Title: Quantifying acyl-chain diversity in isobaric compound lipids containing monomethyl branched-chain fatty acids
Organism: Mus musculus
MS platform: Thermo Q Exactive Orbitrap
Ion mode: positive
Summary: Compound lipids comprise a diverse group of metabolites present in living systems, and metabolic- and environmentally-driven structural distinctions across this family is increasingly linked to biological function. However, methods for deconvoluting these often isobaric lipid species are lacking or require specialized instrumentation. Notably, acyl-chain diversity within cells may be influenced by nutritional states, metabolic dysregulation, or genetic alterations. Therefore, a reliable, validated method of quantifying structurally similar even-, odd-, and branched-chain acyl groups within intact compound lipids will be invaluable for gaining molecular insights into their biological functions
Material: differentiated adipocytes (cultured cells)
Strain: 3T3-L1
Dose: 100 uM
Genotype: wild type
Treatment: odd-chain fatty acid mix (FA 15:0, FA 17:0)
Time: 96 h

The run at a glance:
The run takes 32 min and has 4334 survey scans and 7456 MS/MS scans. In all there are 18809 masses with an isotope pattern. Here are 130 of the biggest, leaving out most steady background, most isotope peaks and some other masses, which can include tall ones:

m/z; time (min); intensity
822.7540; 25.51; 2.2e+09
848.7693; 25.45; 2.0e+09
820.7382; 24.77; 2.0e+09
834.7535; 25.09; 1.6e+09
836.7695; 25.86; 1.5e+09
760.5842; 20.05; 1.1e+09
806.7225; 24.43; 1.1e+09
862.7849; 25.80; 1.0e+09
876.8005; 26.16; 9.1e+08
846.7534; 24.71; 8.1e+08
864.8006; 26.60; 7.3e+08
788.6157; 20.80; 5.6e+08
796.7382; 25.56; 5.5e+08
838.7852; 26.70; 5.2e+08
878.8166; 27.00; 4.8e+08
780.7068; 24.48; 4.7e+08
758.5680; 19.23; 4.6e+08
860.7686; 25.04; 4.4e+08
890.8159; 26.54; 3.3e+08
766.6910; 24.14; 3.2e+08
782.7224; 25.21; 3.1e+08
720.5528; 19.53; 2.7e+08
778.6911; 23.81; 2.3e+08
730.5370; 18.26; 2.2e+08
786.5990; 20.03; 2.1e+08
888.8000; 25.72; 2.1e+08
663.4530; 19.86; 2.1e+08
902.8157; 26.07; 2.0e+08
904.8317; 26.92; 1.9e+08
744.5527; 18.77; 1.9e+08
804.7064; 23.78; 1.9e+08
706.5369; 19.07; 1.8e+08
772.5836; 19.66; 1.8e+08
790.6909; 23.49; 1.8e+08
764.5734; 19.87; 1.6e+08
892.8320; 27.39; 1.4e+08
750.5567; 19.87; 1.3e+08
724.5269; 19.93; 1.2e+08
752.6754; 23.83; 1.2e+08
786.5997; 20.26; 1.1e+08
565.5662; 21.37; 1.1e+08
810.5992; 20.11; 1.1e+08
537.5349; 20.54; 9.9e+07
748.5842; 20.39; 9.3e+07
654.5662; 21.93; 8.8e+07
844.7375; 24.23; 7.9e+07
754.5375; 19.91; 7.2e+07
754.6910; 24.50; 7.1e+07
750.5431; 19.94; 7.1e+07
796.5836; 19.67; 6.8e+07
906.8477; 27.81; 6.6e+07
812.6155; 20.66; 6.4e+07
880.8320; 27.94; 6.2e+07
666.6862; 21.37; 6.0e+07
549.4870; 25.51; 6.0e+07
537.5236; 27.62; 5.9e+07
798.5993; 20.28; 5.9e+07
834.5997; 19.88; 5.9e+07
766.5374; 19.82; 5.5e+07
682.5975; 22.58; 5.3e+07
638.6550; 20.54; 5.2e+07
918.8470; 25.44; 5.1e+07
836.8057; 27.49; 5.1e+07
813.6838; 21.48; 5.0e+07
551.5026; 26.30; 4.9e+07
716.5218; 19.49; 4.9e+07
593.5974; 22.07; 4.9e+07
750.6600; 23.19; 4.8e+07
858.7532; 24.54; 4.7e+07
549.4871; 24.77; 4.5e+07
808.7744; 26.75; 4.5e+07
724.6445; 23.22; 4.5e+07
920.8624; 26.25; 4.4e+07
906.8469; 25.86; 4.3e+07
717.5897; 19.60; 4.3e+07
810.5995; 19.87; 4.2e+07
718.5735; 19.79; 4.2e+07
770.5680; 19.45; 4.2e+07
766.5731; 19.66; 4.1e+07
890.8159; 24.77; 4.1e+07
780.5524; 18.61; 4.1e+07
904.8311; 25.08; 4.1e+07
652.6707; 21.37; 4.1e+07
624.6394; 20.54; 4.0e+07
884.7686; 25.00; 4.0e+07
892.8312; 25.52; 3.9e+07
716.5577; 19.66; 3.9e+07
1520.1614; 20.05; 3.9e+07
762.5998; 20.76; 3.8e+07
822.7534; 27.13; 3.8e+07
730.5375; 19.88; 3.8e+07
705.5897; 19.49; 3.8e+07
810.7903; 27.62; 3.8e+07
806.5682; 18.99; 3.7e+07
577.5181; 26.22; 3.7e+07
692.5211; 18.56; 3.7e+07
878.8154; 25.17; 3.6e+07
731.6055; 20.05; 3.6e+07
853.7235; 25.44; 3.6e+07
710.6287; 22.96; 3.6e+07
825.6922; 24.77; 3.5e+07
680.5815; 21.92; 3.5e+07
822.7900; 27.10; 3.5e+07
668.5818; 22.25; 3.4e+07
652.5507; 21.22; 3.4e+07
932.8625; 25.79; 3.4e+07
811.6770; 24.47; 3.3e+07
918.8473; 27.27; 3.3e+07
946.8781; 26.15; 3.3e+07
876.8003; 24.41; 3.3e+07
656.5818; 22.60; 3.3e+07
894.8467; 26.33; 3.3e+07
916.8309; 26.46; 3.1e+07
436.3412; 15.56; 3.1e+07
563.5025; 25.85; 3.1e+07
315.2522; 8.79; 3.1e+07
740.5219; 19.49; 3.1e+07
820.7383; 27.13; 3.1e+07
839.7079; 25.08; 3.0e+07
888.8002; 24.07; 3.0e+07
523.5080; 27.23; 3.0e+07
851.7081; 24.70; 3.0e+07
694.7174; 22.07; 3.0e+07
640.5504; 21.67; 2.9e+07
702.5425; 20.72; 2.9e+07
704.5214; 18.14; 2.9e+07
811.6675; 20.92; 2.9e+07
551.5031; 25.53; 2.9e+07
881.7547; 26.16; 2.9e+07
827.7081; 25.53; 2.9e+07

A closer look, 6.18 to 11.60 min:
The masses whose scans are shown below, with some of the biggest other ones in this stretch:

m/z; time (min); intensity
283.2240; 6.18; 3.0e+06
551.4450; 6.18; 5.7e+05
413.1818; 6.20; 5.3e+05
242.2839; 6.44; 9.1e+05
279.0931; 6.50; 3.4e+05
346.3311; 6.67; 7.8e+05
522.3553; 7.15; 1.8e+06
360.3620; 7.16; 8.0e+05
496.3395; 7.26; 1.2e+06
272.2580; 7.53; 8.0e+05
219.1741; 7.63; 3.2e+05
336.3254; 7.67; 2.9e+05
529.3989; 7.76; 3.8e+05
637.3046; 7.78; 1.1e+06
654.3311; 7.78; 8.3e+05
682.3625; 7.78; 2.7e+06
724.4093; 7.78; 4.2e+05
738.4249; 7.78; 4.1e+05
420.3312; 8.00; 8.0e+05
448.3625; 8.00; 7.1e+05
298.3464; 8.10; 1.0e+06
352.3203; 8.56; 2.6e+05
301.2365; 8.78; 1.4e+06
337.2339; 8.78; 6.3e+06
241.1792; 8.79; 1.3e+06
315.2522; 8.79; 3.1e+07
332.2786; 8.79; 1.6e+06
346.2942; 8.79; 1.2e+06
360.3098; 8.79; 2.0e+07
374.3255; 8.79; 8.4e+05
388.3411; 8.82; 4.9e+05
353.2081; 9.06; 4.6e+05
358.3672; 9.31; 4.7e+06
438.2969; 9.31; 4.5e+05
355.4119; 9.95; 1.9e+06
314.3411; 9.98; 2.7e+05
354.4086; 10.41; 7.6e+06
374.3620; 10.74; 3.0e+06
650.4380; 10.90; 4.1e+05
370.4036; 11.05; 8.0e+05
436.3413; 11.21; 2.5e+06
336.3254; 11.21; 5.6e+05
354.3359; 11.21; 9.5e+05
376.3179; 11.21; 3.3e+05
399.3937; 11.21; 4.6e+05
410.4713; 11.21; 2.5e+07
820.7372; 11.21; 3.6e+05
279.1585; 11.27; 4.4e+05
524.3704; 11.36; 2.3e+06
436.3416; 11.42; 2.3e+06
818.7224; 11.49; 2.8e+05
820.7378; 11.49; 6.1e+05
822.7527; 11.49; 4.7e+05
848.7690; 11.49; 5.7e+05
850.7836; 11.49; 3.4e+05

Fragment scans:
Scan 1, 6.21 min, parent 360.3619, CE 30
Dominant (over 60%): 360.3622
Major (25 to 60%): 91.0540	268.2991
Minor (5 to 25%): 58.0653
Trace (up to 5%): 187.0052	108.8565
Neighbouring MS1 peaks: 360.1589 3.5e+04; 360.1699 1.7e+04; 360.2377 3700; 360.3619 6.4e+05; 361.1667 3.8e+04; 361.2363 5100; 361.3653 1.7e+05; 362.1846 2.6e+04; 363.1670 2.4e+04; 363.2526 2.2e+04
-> [M]+ of C25H46N: Cetalkonium, CCCCCCCCCCCCCCCC[N+](C)(C)Cc1ccccc1, or an isomer much like it. Class: Benzene and substituted derivatives.
Annotated peaks: 360.3622 C25H46N+ precursor; 268.2991 C18H38N+ (loss of C7H8); 91.0540 C7H7+; 58.0653 C3H8N+

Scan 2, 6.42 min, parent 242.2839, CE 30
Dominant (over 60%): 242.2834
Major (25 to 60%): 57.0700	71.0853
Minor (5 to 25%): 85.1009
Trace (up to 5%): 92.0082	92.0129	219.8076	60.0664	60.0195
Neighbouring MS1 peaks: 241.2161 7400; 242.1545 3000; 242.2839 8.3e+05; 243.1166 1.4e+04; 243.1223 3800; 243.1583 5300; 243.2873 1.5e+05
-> The ion is C16H36N+. Class: Organonitrogen compounds.
Annotated peaks: 242.2834 C16H36N+ precursor; 85.1009 C6H13+; 71.0853 C5H11+; 57.0700 C4H9+

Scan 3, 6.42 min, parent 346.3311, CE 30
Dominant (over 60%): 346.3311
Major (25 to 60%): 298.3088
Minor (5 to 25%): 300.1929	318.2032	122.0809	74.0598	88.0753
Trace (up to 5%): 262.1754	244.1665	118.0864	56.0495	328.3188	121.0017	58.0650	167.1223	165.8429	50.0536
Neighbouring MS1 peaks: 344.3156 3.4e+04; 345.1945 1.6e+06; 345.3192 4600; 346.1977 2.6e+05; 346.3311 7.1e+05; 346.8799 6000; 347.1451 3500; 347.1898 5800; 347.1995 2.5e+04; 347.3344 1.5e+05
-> The ion is C20H44NO3+. Class: Organonitrogen compounds.
Annotated peaks: 346.3311 C20H44NO3+ precursor; 298.3088 C19H40NO+ (loss of CH4O2); 122.0809 C4H12NO3+; 118.0864 C5H12NO2+; 88.0753 C4H10NO+; 74.0598 C3H8NO+; 58.0650 C3H8N+; 56.0495 C3H6N+
Possible structures for C20H44NO3 [M]+ (probability): CCCCCCCCCCCCCCCC[N+](O)(CCO)CCO (in silico) (0.16); none of these (0.84)

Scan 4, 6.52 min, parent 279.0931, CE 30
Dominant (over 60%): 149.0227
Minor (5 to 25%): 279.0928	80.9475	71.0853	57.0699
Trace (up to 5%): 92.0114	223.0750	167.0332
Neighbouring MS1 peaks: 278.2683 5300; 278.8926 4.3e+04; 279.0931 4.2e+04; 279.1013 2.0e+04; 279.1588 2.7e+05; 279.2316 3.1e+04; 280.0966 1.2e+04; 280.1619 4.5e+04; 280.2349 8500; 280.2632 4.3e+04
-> Best ion formula, uncertain: C18H16OP+. This spectrum alone may not be enough to confirm it. Much of the strong signal is not assigned to this ion. The spectrum may be mixed.

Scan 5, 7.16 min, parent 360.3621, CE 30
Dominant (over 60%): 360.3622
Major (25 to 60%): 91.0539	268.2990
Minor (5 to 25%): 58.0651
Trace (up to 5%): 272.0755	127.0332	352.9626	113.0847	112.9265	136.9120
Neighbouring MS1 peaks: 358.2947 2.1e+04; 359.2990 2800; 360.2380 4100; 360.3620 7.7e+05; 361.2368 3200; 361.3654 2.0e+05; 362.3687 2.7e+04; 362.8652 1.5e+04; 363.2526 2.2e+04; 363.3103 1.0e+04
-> [M]+ of C25H46N: Cetalkonium, CCCCCCCCCCCCCCCC[N+](C)(C)Cc1ccccc1, or an isomer much like it. Class: Benzene and substituted derivatives.
Annotated peaks: 360.3622 C25H46N+ precursor; 268.2990 C18H38N+ (loss of C7H8); 91.0539 C7H7+; 58.0651 C3H8N+

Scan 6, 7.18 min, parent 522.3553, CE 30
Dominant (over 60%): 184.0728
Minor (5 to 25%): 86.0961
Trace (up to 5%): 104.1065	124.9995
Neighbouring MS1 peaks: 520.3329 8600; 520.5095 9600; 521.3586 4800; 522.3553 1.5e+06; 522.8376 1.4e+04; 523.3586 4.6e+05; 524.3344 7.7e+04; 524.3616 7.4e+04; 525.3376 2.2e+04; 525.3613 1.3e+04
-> Lipid: LPC 18:1 (C26H52NO7P, [M+H]+). The chain is known only by its carbons and double bonds.
Annotated peaks: 184.0728 C5H15NO4P+; 86.0961 C5H12N+

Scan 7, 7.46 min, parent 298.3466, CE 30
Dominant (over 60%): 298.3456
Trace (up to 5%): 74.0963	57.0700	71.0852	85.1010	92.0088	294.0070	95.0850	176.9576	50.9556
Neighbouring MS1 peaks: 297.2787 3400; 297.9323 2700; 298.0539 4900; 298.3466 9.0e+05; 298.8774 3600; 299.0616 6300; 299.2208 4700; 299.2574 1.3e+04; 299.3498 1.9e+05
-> The ion is C20H44N+. Class: Organonitrogen compounds.
Annotated peaks: 298.3456 C20H44N+ precursor; 85.1010 C6H13+; 74.0963 C4H12N+; 71.0852 C5H11+; 57.0700 C4H9+

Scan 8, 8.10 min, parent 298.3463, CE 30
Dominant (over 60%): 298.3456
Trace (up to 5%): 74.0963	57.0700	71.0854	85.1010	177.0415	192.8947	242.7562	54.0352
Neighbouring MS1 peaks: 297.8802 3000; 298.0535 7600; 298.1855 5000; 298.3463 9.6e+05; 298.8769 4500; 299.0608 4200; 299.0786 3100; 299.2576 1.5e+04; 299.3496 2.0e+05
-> The ion is C20H44N+. Class: Organonitrogen compounds.
Annotated peaks: 298.3456 C20H44N+ precursor; 85.1010 C6H13+; 74.0963 C4H12N+; 71.0854 C5H11+; 57.0700 C4H9+

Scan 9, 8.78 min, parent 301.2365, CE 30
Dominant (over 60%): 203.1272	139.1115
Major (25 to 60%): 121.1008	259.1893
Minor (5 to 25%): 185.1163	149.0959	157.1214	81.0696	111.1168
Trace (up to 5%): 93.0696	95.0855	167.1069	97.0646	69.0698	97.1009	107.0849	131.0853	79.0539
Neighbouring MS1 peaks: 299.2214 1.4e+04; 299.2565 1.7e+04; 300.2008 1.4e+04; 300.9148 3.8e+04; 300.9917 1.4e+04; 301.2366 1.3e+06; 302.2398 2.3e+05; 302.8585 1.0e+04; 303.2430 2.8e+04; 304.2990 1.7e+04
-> Likely formula C17H32O4 ([M+H]+, ion C17H33O4+). Class: Fatty Acyls.
Annotated peaks: 259.1893 C14H27O4+ (loss of C3H6); 203.1272 C10H19O4+ (loss of C7H14); 185.1163 C10H17O3+; 157.1214 C9H17O2+; 149.0959 C10H13O+; 139.1115 C9H15O+; 121.1008 C9H13+; 111.1168 C8H15+; 97.0646 C6H9O+; 95.0855 C7H11+; 93.0696 C7H9+; 81.0696 C6H9+
Possible structures for C17H32O4 [M+H]+ (probability): 10-O-butyl 1-O-propyl decanedioate, CCCCOC(=O)CCCCCCCCC(=O)OCCC (0.23); 10-O-(2-methylpropyl) 1-O-propyl decanedioate, CCCOC(=O)CCCCCCCCC(=O)OCC(C)C (0.03); none of these (0.74)

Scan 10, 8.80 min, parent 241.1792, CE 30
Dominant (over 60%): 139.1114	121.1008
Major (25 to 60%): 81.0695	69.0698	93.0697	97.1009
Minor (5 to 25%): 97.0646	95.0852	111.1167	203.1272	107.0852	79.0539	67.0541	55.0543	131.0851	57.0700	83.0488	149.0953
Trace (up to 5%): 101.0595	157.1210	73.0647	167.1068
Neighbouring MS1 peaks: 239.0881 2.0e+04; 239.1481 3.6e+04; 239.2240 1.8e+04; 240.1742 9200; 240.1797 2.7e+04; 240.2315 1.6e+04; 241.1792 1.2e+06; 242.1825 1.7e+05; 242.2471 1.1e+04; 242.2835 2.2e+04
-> The ion is C14H25O3+. Class: Fatty Acyls.
Annotated peaks: 157.1210 C9H17O2+ (loss of C5H8O); 139.1114 C9H15O+; 131.0851 C10H11+; 121.1008 C9H13+; 111.1167 C8H15+; 107.0852 C8H11+; 101.0595 C5H9O2+; 97.1009 C7H13+; 97.0646 C6H9O+; 95.0852 C7H11+; 93.0697 C7H9+; 83.0488 C5H7O+; 81.0695 C6H9+; 79.0539 C6H7+; 69.0698 C5H9+; 67.0541 C5H7+; 57.0700 C4H9+; 55.0543 C4H7+

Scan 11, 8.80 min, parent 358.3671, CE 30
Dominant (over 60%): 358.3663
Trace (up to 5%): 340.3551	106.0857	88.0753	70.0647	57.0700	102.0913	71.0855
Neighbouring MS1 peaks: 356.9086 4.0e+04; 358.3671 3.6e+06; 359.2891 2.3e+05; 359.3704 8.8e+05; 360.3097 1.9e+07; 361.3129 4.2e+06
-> The ion is C22H48NO2+.
Annotated peaks: 358.3663 C22H48NO2+ precursor; 71.0855 C5H11+; 57.0700 C4H9+

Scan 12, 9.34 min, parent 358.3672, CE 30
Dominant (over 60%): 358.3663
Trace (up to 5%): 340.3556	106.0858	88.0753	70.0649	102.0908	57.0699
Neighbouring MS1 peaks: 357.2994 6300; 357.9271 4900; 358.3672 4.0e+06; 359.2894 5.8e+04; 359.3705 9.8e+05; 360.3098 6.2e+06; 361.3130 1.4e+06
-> The ion is C22H48NO2+.
Annotated peaks: 358.3663 C22H48NO2+ precursor; 340.3556 C22H46NO+ (loss of H2O); 57.0699 C4H9+

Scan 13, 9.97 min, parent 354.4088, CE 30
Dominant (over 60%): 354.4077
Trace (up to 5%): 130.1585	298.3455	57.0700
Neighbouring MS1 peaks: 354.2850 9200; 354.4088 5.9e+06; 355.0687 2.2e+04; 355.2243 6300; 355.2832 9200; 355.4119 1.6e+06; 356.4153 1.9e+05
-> The ion is C24H52N+. Class: Organonitrogen compounds.
Annotated peaks: 354.4077 C24H52N+ precursor; 298.3455 C20H44N+ (loss of C4H8); 130.1585 C8H20N+; 57.0700 C4H9+

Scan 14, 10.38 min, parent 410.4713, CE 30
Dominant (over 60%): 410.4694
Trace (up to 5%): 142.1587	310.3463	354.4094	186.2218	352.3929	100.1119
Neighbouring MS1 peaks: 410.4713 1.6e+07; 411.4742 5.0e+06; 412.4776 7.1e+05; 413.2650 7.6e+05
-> The ion is C28H60N+. Class: Organonitrogen compounds.
Annotated peaks: 410.4694 C28H60N+ precursor; 354.4094 C24H52N+ (loss of C4H8); 352.3929 C24H50N+ (loss of C4H10); 310.3463 C21H44N+; 186.2218 C12H28N+; 142.1587 C9H20N+; 100.1119 C6H14N+

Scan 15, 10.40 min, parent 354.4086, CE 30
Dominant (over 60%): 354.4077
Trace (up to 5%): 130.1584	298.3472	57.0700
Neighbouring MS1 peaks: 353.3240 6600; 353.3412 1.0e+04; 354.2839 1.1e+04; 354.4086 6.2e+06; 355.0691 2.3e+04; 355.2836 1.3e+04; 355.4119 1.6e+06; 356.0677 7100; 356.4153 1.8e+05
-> The ion is C24H52N+. Class: Organonitrogen compounds.
Annotated peaks: 354.4077 C24H52N+ precursor; 130.1584 C8H20N+; 57.0700 C4H9+

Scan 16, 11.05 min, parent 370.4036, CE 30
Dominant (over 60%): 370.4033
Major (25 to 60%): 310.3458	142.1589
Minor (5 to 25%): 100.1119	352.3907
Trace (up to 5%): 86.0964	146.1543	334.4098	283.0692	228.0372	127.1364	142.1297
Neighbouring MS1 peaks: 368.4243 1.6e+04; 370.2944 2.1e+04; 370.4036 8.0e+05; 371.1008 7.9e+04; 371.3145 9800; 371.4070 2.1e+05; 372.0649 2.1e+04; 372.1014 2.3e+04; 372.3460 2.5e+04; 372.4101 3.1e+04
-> Likely formula C24H51NO ([M+H]+, ion C24H52NO+).
Annotated peaks: 370.4033 C24H52NO+ precursor; 310.3458 C21H44N+ (loss of C3H8O); 146.1543 C8H20NO+; 142.1589 C9H20N+; 100.1119 C6H14N+; 86.0964 C5H12N+
Possible structures for C24H51NO [M+H]+ (probability): N,N-dibutylhexadecan-1-amine oxide, CCCCCCCCCCCCCCCC[N+]([O-])(CCCC)CCCC (0.47); none of these (0.53)

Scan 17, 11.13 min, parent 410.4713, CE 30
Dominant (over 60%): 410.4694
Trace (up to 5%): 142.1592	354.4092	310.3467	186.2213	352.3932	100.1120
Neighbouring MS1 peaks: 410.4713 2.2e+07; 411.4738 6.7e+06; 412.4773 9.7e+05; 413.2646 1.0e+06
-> The ion is C28H60N+. Class: Organonitrogen compounds.
Annotated peaks: 410.4694 C28H60N+ precursor; 354.4092 C24H52N+ (loss of C4H8); 352.3932 C24H50N+ (loss of C4H10); 310.3467 C21H44N+; 186.2213 C12H28N+; 142.1592 C9H20N+; 100.1120 C6H14N+

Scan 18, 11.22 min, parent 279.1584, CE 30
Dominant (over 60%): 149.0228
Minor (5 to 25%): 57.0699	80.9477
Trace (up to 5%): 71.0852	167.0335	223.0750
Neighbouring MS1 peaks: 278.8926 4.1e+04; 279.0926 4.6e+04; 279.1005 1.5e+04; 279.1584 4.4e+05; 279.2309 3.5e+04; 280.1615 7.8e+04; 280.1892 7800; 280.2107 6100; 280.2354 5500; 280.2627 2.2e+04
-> Tentatively MEHP, CCCCC(CC)COC(=O)c1ccccc1C(=O)O (C16H22O4, [M+H]+). Class: Benzene and substituted derivatives.
Annotated peaks: 149.0228 C8H5O3+; 71.0852 C5H11+; 57.0699 C4H9+
Possible structures for C16H22O4 [M+H]+ (probability): MEHP, CCCCC(CC)COC(=O)c1ccccc1C(=O)O (0.65); Octyl hydrogen phthalate, CCCCCCCCOC(=O)c1ccccc1C(=O)O (0.04); none of these (0.31)

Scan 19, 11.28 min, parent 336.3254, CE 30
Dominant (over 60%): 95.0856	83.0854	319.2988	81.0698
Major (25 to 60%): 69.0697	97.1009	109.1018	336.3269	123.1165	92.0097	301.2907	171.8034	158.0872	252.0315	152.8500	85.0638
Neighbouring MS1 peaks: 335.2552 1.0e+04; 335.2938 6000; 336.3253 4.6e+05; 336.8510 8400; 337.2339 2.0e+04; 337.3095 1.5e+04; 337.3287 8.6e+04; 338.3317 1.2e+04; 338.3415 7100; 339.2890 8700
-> The ion is C22H42NO+.
Annotated peaks: 336.3269 C22H42NO+ precursor; 319.2988 C22H39O+ (loss of NH3); 123.1165 C9H15+; 109.1018 C8H13+; 97.1009 C7H13+; 95.0856 C7H11+; 85.0638 C5H9O+; 83.0854 C6H11+; 81.0698 C6H9+; 69.0697 C5H9+

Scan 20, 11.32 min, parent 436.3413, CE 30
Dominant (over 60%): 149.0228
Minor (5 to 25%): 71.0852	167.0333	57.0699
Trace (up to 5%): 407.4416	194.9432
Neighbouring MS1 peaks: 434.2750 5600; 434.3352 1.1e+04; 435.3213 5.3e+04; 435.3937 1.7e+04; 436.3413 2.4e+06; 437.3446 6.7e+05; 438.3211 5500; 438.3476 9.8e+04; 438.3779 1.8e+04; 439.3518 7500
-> Likely formula C26H42O4 ([M+NH4]+, ion C26H46NO4+). Class: Benzene and substituted derivatives.
Annotated peaks: 167.0333 C8H7O4+; 149.0228 C8H5O3+; 71.0852 C5H11+; 57.0699 C4H9+
Possible structures for C26H42O4 [M+NH4]+ (probability): Dinonyl phthalate, CCCCCCCCCOC(=O)c1ccccc1C(=O)OCCCCCCCCC (0.11); Octyl decyl phthalate, CCCCCCCCCCOC(=O)c1ccccc1C(=O)OCCCCCCCC (0.05); 1-O-heptyl 2-O-undecyl benzene-1,2-dicarboxylate, CCCCCCCCCCCOC(=O)c1ccccc1C(=O)OCCCCCCC (0.04); bis(2-ethylheptyl) benzene-1,2-dicarboxylate, CCCCCC(CC)COC(=O)c1ccccc1C(=O)OCC(CC)CCCCC (0.03); none of these (0.77)

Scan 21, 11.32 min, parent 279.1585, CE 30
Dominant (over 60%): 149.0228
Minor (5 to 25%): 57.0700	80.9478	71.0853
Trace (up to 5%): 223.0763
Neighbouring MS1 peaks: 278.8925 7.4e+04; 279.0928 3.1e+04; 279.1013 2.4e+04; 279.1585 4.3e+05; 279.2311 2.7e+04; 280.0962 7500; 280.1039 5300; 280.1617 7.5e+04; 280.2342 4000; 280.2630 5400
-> Tentatively MEHP, CCCCC(CC)COC(=O)c1ccccc1C(=O)O (C16H22O4, [M+H]+). Class: Benzene and substituted derivatives.
Annotated peaks: 149.0228 C8H5O3+; 71.0853 C5H11+; 57.0700 C4H9+
Possible structures for C16H22O4 [M+H]+ (probability): MEHP, CCCCC(CC)COC(=O)c1ccccc1C(=O)O (0.65); Octyl hydrogen phthalate, CCCCCCCCOC(=O)c1ccccc1C(=O)O (0.04); none of these (0.31)

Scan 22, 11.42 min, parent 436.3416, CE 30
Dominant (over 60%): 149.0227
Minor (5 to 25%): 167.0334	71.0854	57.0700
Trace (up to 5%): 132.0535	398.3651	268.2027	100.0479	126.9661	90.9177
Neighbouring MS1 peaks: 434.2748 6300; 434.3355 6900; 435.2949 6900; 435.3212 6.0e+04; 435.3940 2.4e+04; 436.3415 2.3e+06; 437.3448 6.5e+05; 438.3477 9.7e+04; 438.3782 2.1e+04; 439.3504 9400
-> Likely formula C26H42O4 ([M+NH4]+, ion C26H46NO4+). Class: Benzene and substituted derivatives.
Annotated peaks: 167.0334 C8H7O4+; 149.0227 C8H5O3+; 71.0854 C5H11+; 57.0700 C4H9+
Possible structures for C26H42O4 [M+NH4]+ (probability): Dinonyl phthalate, CCCCCCCCCOC(=O)c1ccccc1C(=O)OCCCCCCCCC (0.11); Octyl decyl phthalate, CCCCCCCCCCOC(=O)c1ccccc1C(=O)OCCCCCCCC (0.05); 1-O-heptyl 2-O-undecyl benzene-1,2-dicarboxylate, CCCCCCCCCCCOC(=O)c1ccccc1C(=O)OCCCCCCC (0.04); bis(2-ethylheptyl) benzene-1,2-dicarboxylate, CCCCCC(CC)COC(=O)c1ccccc1C(=O)OCC(CC)CCCCC (0.03); none of these (0.77)

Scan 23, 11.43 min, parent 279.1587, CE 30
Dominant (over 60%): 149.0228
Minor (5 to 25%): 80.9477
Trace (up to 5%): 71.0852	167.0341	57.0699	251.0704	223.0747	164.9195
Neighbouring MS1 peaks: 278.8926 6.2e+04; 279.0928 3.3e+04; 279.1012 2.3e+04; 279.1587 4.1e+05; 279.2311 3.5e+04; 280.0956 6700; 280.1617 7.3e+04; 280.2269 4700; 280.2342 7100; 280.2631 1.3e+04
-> Tentatively MEHP, CCCCC(CC)COC(=O)c1ccccc1C(=O)O (C16H22O4, [M+H]+). Class: Benzene and substituted derivatives.
Annotated peaks: 167.0341 C8H7O4+; 149.0228 C8H5O3+; 71.0852 C5H11+
Possible structures for C16H22O4 [M+H]+ (probability): MEHP, CCCCC(CC)COC(=O)c1ccccc1C(=O)O (0.65); Octyl hydrogen phthalate, CCCCCCCCOC(=O)c1ccccc1C(=O)O (0.04); none of these (0.31)

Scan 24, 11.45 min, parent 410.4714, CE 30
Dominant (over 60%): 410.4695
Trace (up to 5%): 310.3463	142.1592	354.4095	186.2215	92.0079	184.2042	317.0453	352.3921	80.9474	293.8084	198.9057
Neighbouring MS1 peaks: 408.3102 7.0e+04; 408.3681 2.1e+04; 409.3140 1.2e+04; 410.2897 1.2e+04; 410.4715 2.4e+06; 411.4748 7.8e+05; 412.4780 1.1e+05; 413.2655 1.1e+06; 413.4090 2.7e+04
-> [M]+ of C28H60N; a weak lead is tributyl(hexadecyl)azanium, CCCCCCCCCCCCCCCC[N+](CCCC)(CCCC)CCCC or something close to it. Class: Organonitrogen compounds.
Annotated peaks: 410.4695 C28H60N+ precursor; 354.4095 C24H52N+ (loss of C4H8); 352.3921 C24H50N+ (loss of C4H10); 310.3463 C21H44N+; 186.2215 C12H28N+; 142.1592 C9H20N+

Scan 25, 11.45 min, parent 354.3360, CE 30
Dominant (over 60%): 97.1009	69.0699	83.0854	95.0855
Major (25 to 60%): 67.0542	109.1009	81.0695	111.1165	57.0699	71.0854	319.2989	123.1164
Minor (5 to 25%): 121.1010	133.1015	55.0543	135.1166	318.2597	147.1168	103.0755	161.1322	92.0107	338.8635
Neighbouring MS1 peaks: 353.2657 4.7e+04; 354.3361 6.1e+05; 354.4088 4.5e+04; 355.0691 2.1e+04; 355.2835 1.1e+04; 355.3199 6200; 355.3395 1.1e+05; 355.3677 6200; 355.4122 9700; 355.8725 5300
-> The ion is C22H44NO2+.
Annotated peaks: 319.2989 C22H39O+ (loss of H2O + NH3); 161.1322 C12H17+; 147.1168 C11H15+; 135.1166 C10H15+; 133.1015 C10H13+; 123.1164 C9H15+; 121.1010 C9H13+; 111.1165 C8H15+; 109.1009 C8H13+; 103.0755 C5H11O2+; 97.1009 C7H13+; 95.0855 C7H11+; 83.0854 C6H11+; 81.0695 C6H9+; 71.0854 C5H11+; 69.0699 C5H9+; 67.0542 C5H7+; 57.0699 C4H9+; 55.0543 C4H7+

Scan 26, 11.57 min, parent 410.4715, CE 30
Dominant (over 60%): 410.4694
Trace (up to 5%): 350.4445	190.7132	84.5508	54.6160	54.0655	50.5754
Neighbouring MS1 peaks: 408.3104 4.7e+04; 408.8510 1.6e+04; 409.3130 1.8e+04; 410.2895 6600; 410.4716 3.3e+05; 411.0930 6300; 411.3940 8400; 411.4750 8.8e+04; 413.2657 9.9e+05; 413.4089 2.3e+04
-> The ion is C28H60N+. A better scan would help confirm this.

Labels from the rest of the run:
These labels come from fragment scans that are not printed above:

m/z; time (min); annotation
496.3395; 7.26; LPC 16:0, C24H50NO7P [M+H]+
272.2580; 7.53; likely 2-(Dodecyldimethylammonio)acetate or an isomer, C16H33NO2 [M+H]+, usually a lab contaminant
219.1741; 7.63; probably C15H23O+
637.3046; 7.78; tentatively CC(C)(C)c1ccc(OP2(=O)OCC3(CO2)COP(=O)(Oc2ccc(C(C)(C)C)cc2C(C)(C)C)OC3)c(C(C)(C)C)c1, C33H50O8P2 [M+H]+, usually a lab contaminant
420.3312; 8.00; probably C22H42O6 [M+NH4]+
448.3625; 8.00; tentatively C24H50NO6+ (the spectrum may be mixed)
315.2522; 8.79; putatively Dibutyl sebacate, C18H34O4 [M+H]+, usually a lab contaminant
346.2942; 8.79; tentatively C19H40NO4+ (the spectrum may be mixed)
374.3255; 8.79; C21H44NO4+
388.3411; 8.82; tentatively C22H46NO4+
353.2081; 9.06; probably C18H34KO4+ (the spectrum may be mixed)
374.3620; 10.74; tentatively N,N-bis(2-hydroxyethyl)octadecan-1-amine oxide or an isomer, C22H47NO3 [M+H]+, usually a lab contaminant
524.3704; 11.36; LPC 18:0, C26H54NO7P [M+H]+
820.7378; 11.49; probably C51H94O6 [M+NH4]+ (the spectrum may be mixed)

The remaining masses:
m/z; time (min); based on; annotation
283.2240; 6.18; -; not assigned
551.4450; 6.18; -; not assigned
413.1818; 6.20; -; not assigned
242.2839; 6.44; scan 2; C16H36N+
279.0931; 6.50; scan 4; tentatively C18H16OP+ (the spectrum may be mixed)
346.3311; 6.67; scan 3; C20H44NO3+
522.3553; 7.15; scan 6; LPC 18:1, C26H52NO7P [M+H]+
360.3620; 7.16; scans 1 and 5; Cetalkonium or an isomer, C25H46N [M]+, usually a lab contaminant
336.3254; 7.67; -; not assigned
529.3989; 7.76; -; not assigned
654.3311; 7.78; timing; probably [M+NH4]+ of the molecule that gives 637.3046 (C33H50O8P2), usually a lab contaminant
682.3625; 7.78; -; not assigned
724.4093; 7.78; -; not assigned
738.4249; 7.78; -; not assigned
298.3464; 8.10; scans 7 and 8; C20H44N+
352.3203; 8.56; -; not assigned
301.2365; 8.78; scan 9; probably C17H32O4 [M+H]+
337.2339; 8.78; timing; probably [M+Na]+ of the molecule that gives 315.2522 (putatively Dibutyl sebacate), usually a lab contaminant
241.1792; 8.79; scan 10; C14H25O3+
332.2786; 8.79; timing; probably [M+NH4]+ of the molecule that gives 315.2522 (putatively Dibutyl sebacate), usually a lab contaminant
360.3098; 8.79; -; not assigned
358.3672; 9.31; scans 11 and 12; C22H48NO2+
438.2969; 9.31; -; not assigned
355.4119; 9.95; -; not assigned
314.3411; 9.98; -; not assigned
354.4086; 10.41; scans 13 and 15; C24H52N+
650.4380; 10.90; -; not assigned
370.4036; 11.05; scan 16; probably C24H51NO [M+H]+
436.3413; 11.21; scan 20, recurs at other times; probably C26H42O4 [M+NH4]+ (perhaps background, or a peak's tail)
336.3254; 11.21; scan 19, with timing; probably [M+H-H2O]+ of the molecule that gives 354.3359 (C22H43NO2)
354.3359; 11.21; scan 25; C22H44NO2+, which with 376.3179 and 336.3254 fits [M+H]+ of C22H43NO2
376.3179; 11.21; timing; probably [M+Na]+ of the molecule that gives 354.3359 (C22H43NO2)
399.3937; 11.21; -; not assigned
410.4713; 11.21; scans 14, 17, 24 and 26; tentatively tributyl(hexadecyl)azanium or an isomer, C28H60N [M]+
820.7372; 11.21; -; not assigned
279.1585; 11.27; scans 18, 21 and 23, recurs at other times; tentatively MEHP, C16H22O4 [M+H]+, usually a lab contaminant (perhaps background, or a peak's tail)
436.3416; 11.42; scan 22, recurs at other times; probably C26H42O4 [M+NH4]+ (perhaps background, or a peak's tail)
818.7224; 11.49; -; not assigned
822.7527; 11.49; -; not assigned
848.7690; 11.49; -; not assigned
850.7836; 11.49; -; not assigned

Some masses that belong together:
- At 7.78 min, 2 masses probably come from one molecule, tentatively CC(C)(C)c1ccc(OP2(=O)OCC3(CO2)COP(=O)(Oc2ccc(C(C)(C)C)cc2C(C)(C)C)OC3)c(C(C)(C)C)c1 (C33H50O8P2), usually a lab contaminant: 637.3046 [M+H]+ and 654.3311 [M+NH4]+.
- At 8.79 min, 3 masses probably come from one molecule, putatively Dibutyl sebacate (C18H34O4), usually a lab contaminant: 315.2522 [M+H]+, 337.2339 [M+Na]+ and 332.2786 [M+NH4]+.
- At 11.21 min, 3 masses probably come from one molecule, C22H43NO2: 354.3359 [M+H]+, 376.3179 [M+Na]+ and 336.3254 [M+H-H2O]+.